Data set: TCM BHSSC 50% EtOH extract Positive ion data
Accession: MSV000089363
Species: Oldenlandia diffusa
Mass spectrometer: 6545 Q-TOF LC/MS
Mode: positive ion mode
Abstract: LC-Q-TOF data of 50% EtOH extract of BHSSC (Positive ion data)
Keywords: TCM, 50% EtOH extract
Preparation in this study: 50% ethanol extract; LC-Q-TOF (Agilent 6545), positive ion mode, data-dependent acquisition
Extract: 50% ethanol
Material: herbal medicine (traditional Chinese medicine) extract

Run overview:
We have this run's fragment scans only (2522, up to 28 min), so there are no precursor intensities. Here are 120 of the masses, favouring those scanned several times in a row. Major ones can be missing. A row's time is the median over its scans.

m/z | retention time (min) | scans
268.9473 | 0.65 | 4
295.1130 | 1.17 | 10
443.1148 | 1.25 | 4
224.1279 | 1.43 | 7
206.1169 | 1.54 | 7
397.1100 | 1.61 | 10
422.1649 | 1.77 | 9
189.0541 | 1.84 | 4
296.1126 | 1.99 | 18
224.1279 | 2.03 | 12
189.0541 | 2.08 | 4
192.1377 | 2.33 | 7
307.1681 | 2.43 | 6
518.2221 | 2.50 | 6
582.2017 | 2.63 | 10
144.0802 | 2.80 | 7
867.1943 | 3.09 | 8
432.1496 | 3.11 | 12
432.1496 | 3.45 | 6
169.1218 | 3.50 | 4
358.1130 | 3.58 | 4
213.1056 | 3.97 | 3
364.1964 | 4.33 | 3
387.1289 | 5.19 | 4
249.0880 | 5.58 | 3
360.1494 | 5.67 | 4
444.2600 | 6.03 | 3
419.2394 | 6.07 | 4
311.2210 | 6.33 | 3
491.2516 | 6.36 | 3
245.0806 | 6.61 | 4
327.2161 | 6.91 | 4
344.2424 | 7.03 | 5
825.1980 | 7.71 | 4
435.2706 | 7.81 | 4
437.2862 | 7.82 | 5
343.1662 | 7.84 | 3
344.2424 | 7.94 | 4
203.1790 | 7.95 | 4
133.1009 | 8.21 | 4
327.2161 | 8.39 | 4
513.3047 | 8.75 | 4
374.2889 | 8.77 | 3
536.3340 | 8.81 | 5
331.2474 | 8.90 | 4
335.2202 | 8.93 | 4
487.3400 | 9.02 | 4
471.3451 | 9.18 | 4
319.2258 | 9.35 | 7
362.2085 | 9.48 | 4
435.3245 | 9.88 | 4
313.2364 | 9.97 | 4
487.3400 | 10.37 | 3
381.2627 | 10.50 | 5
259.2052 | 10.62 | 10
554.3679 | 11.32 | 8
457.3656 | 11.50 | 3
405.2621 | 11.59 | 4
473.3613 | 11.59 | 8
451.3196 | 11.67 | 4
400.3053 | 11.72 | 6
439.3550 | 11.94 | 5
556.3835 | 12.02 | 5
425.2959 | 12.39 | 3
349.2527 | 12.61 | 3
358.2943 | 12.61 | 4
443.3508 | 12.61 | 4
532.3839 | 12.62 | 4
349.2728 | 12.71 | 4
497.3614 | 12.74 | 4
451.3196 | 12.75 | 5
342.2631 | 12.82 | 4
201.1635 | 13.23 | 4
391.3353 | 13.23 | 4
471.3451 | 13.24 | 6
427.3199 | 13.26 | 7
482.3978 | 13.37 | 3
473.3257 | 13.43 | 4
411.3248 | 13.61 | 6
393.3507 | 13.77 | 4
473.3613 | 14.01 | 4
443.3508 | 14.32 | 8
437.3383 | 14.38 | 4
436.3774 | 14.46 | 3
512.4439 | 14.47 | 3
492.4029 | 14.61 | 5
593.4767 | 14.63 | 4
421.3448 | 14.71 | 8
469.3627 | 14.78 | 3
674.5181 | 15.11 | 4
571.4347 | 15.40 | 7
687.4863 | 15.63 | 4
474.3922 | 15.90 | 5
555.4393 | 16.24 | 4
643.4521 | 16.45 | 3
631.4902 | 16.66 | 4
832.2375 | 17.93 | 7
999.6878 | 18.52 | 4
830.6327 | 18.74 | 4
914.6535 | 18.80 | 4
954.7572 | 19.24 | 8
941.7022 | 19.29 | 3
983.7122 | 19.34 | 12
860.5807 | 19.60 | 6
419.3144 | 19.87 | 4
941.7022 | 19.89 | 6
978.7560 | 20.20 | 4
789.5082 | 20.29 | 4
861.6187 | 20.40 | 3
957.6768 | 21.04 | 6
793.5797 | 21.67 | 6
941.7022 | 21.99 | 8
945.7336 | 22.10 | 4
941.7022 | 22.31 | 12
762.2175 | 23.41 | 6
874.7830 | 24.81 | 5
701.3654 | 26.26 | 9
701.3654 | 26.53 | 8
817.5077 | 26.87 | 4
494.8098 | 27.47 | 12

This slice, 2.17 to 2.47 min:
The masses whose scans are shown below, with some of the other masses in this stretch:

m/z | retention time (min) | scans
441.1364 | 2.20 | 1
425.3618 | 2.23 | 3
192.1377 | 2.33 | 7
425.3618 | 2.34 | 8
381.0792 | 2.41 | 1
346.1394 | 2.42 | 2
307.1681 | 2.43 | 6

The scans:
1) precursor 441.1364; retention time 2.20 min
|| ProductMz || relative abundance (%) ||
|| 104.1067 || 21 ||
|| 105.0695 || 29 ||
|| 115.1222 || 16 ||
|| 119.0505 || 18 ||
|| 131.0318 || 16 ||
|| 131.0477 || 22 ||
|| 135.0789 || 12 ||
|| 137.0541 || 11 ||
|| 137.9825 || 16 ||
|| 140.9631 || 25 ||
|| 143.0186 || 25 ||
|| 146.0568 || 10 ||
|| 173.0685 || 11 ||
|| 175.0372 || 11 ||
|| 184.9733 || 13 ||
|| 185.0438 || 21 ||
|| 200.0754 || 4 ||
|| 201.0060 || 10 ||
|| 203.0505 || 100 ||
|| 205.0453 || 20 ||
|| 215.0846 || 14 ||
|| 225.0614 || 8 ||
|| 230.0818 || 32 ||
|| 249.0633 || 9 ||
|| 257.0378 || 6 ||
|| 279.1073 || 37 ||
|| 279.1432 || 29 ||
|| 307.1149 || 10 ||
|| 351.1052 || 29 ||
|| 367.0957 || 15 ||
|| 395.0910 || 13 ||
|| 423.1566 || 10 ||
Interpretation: Losses from the precursor: C2H6O to 395.0910. Low-mass fragments fit 115.1222 C6H15N2+, 105.0695 C8H9+, 104.1067 C5H14NO+. Possible markers: 104.1067 (choline).

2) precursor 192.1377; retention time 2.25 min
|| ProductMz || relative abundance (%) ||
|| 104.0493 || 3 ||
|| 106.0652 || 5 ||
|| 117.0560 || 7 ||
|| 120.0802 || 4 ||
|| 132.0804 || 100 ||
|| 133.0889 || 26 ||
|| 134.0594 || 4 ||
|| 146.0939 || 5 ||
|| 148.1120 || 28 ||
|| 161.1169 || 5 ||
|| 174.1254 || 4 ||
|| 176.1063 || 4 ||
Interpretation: Ion formula C12H18NO+; adduct and structure open. (p = 1.00).
Peak assignments:
176.1063 = C11H14NO+ (CH4 lost)
148.1120 = C10H14N+ (C2H4O lost)
132.0804 = C9H10N+ (C3H8O lost)
106.0652 = C7H8N+ (C5H10O lost)

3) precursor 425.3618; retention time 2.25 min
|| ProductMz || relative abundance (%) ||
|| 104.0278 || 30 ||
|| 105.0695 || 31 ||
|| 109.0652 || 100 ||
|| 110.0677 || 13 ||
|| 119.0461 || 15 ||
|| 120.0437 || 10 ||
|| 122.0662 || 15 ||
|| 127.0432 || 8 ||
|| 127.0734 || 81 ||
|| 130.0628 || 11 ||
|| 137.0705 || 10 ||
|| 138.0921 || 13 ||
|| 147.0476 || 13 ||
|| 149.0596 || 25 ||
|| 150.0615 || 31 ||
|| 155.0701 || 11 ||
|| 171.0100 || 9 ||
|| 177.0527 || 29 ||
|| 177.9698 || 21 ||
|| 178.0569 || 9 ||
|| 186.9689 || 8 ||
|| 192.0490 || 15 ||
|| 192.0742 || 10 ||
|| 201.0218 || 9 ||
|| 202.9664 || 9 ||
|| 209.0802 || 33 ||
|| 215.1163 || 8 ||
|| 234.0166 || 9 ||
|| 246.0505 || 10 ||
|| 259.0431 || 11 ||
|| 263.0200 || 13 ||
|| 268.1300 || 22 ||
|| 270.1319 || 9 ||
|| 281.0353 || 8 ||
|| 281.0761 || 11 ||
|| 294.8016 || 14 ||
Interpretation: [M+H]+ of C26H48O4; best candidate, uncertain: DINCH, CC(C)CCCCCCOC(=O)C1CCCCC1C(=O)OCCCCCCC(C)C. Some main peaks are unassigned, so the spectrum may be mixed.

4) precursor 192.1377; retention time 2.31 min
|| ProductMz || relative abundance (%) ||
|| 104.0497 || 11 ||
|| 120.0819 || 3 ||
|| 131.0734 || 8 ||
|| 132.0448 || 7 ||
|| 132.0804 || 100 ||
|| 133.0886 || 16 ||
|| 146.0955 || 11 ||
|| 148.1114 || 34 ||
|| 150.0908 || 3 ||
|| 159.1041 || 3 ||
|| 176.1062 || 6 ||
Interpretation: Likely formula C12H17NO ([M+H]+, ion C12H18NO+). (p = 0.85).
Peak assignments:
176.1062 = C11H14NO+ (CH4 lost)
148.1114 = C10H14N+ (C2H4O lost)
146.0955 = C10H12N+ (C2H6O lost)
132.0804 = C9H10N+ (C3H8O lost)
104.0497 = C7H6N+ (C5H12O lost)

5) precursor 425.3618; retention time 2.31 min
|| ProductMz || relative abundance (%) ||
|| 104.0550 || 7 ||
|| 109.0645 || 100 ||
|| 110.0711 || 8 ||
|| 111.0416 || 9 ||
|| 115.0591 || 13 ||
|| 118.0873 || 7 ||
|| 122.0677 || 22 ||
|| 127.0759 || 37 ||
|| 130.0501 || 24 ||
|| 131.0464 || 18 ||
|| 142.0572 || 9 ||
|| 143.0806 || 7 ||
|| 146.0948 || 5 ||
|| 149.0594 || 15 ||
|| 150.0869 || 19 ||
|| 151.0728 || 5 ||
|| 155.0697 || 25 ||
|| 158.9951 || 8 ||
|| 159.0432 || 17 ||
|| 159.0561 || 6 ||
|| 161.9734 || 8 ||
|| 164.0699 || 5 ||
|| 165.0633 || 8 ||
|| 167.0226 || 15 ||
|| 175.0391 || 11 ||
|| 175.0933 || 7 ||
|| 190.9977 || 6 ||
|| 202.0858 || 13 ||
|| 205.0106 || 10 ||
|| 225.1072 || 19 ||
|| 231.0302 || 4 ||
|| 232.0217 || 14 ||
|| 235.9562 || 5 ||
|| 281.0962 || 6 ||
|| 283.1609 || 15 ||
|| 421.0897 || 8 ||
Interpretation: [M+H]+ of C26H48O4; best candidate, uncertain: DINCH, CC(C)CCCCCCOC(=O)C1CCCCC1C(=O)OCCCCCCC(C)C. (p = 0.56).
Peak assignments:
155.0697 = C8H11O3+
149.0594 = C9H9O2+
127.0759 = C7H11O2+
109.0645 = C7H9O+
Candidates for C26H48O4 [M+H]+, with the chance of each:
DINCH, CC(C)CCCCCCOC(=O)C1CCCCC1C(=O)OCCCCCCC(C)C: 56%
other: 44%

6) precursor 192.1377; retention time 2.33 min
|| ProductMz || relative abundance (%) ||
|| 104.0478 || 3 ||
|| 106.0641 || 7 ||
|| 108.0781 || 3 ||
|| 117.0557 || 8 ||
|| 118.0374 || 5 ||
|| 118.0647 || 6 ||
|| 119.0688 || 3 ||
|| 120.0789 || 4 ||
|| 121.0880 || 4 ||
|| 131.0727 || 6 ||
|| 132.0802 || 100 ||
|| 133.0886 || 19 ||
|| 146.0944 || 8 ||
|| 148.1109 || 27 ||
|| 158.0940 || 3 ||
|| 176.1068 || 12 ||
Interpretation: Likely formula C12H17NO ([M+H]+, ion C12H18NO+). (p = 0.85).
Peak assignments:
176.1068 = C11H14NO+ (CH4 lost)
148.1109 = C10H14N+ (C2H4O lost)
132.0802 = C9H10N+ (C3H8O lost)
118.0647 = C8H8N+ (C4H10O lost)
106.0641 = C7H8N+ (C5H10O lost)

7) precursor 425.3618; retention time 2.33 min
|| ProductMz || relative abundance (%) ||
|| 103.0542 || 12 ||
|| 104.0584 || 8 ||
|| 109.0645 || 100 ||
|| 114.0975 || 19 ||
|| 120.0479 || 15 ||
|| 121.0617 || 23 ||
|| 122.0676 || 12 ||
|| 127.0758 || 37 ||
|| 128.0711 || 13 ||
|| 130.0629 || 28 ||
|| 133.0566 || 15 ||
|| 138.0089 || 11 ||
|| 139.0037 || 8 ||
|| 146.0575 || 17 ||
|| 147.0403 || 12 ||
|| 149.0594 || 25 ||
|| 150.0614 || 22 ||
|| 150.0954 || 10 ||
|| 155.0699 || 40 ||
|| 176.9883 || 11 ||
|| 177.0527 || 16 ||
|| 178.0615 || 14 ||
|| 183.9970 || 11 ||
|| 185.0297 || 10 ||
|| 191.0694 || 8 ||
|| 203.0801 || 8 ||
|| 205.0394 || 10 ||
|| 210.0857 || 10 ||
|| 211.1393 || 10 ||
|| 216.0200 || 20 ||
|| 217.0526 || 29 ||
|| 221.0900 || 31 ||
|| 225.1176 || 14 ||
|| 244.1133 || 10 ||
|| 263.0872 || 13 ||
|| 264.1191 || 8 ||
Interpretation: [M+H]+ of C26H48O4; best candidate, uncertain: DINCH, CC(C)CCCCCCOC(=O)C1CCCCC1C(=O)OCCCCCCC(C)C.

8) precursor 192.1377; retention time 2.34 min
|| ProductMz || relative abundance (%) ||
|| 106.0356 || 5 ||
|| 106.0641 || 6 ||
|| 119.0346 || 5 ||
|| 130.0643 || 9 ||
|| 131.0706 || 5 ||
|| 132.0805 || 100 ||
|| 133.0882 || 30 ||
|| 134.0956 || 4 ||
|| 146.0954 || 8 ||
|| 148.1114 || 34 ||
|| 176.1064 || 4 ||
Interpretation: Likely formula C12H17NO ([M+H]+, ion C12H18NO+). (p = 0.84).
Peak assignments:
176.1064 = C11H14NO+ (CH4 lost)
148.1114 = C10H14N+ (C2H4O lost)
146.0954 = C10H12N+ (C2H6O lost)
134.0956 = C9H12N+ (C3H6O lost)
132.0805 = C9H10N+ (C3H8O lost)
130.0643 = C9H8N+
106.0641 = C7H8N+ (C5H10O lost)

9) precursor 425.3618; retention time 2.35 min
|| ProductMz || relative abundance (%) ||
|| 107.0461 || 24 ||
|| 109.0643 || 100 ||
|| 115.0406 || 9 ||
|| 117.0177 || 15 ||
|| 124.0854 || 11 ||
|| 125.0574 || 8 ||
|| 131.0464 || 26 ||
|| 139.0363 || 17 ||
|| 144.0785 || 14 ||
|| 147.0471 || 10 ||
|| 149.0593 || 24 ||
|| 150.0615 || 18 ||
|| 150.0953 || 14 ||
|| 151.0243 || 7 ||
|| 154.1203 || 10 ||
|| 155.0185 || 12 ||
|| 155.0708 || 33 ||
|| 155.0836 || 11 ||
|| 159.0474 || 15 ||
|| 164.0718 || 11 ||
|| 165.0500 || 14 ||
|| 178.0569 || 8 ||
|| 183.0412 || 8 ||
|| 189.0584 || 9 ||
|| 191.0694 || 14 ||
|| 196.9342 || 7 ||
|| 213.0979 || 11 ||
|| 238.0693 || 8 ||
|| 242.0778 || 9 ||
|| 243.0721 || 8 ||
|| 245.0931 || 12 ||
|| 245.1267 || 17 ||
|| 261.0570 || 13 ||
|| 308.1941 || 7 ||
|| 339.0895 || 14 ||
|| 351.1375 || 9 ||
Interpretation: [M+H]+ of C26H48O4; best candidate, uncertain: DINCH, CC(C)CCCCCCOC(=O)C1CCCCC1C(=O)OCCCCCCC(C)C. Some main peaks are unassigned, so the spectrum may be mixed.

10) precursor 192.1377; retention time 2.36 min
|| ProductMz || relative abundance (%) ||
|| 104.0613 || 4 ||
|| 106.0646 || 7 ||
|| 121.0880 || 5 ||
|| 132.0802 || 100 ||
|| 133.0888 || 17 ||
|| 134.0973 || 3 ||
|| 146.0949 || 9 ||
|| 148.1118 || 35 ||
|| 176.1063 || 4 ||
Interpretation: Ion formula C12H18NO+; adduct and structure open. (p = 1.00).
Peak assignments:
148.1118 = C10H14N+ (C2H4O lost)
146.0949 = C10H12N+ (C2H6O lost)
132.0802 = C9H10N+ (C3H8O lost)
106.0646 = C7H8N+ (C5H10O lost)

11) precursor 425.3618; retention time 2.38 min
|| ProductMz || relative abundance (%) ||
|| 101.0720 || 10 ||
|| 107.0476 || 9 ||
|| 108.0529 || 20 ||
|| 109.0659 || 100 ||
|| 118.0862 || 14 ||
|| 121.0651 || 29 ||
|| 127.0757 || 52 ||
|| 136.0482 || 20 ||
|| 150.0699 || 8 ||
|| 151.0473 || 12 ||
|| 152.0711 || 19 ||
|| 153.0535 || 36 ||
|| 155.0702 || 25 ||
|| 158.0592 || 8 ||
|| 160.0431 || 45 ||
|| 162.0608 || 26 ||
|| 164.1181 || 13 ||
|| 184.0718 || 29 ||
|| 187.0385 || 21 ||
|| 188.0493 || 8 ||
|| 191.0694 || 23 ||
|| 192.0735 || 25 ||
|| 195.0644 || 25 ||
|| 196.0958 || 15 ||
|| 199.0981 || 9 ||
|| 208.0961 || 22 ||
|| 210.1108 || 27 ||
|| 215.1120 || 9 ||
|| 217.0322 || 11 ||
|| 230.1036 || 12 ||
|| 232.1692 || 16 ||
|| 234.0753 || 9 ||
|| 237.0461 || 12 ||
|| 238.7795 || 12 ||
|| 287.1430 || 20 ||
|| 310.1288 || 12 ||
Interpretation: Best ion formula, uncertain: C26H49O4+.

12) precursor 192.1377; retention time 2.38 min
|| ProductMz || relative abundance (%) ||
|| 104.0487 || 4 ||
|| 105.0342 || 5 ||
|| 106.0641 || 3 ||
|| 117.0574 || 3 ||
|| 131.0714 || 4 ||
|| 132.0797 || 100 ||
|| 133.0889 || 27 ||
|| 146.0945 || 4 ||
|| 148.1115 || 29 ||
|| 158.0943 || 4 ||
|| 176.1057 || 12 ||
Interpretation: Likely formula C12H17NO ([M+H]+, ion C12H18NO+). (p = 0.86).
Peak assignments:
176.1057 = C11H14NO+ (CH4 lost)
148.1115 = C10H14N+ (C2H4O lost)
132.0797 = C9H10N+ (C3H8O lost)
105.0342 = C7H5O+ (C5H13N lost)
104.0487 = C7H6N+ (C5H12O lost)

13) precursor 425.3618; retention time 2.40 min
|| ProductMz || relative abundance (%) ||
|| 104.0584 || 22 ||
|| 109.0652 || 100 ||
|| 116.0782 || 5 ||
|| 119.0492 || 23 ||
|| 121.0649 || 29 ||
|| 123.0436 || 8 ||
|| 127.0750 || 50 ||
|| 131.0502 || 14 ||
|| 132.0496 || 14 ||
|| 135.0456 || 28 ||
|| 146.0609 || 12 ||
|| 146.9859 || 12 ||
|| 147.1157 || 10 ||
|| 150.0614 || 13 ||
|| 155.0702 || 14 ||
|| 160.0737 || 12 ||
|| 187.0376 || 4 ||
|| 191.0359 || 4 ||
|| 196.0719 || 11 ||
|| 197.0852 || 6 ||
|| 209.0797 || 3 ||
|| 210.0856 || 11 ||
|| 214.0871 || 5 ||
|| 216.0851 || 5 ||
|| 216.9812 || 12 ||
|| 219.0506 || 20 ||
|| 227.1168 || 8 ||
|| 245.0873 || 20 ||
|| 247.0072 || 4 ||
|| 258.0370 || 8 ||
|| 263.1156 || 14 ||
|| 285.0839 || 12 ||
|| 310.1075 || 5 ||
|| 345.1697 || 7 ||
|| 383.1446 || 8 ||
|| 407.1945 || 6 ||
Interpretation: [M+H]+ of C26H48O4; best candidate, uncertain: DINCH, CC(C)CCCCCCOC(=O)C1CCCCC1C(=O)OCCCCCCC(C)C. (p = 0.56).
Peak assignments:
155.0702 = C8H11O3+
147.1157 = C11H15+
127.0750 = C7H11O2+
123.0436 = C7H7O2+
121.0649 = C8H9O+
119.0492 = C8H7O+
109.0652 = C7H9O+
Candidates for C26H48O4 [M+H]+, with the chance of each:
DINCH, CC(C)CCCCCCOC(=O)C1CCCCC1C(=O)OCCCCCCC(C)C: 56%
other: 44%

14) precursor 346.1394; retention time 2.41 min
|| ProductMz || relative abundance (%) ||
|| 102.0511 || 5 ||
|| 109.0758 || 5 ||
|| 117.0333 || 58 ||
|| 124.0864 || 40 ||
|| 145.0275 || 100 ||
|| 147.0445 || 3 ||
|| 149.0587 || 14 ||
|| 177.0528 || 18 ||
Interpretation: Likely formula C17H19N3O5 ([M+H]+, ion C17H20N3O5+). (p = 0.96). Likely class: Carboxylic acids and derivatives.
Peak assignments:
149.0587 = C9H9O2+
145.0275 = C9H5O2+
124.0864 = C6H10N3+
117.0333 = C8H5O+
109.0758 = C6H9N2+
Candidates for C17H19N3O5 [M+H]+, with the chance of each:
COc1cc(C=CC(=O)NC(Cc2cncn2C)C(=O)O)ccc1O (in silico): 11%
other: 89%

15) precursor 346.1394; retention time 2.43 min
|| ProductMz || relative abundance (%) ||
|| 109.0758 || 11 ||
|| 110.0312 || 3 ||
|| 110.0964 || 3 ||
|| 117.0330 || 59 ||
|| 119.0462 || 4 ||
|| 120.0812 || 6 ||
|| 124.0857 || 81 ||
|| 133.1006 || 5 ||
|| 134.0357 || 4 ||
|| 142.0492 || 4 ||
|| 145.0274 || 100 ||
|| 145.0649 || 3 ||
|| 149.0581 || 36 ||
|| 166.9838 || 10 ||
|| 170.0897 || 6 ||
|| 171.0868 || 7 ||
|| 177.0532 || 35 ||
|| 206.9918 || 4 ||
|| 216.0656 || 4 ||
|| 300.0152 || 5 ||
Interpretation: Likely formula C17H19N3O5 ([M+H]+, ion C17H20N3O5+). (p = 0.95). Likely class: Carboxylic acids and derivatives.
Peak assignments:
177.0532 = C10H9O3+
149.0581 = C9H9O2+
145.0274 = C9H5O2+
142.0492 = C6H8NO3+
124.0857 = C6H10N3+
120.0812 = C8H10N+
117.0330 = C8H5O+
109.0758 = C6H9N2+
Candidates for C17H19N3O5 [M+H]+, with the chance of each:
COc1cc(C=CC(=O)NC(Cc2cncn2C)C(=O)O)ccc1O (in silico): 11%
other: 89%

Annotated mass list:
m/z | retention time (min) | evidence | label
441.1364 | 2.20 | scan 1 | unknown
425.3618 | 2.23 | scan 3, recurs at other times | tentatively DINCH, C26H48O4 [M+H]+ (the spectrum may be mixed), usually a lab contaminant (perhaps background, or a peak's tail)
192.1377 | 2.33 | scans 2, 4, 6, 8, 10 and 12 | probably C12H17NO [M+H]+
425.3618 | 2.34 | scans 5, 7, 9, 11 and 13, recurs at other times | tentatively DINCH, C26H48O4 [M+H]+, usually a lab contaminant (perhaps background, or a peak's tail)
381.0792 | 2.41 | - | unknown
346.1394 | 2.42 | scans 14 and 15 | probably C17H19N3O5 [M+H]+
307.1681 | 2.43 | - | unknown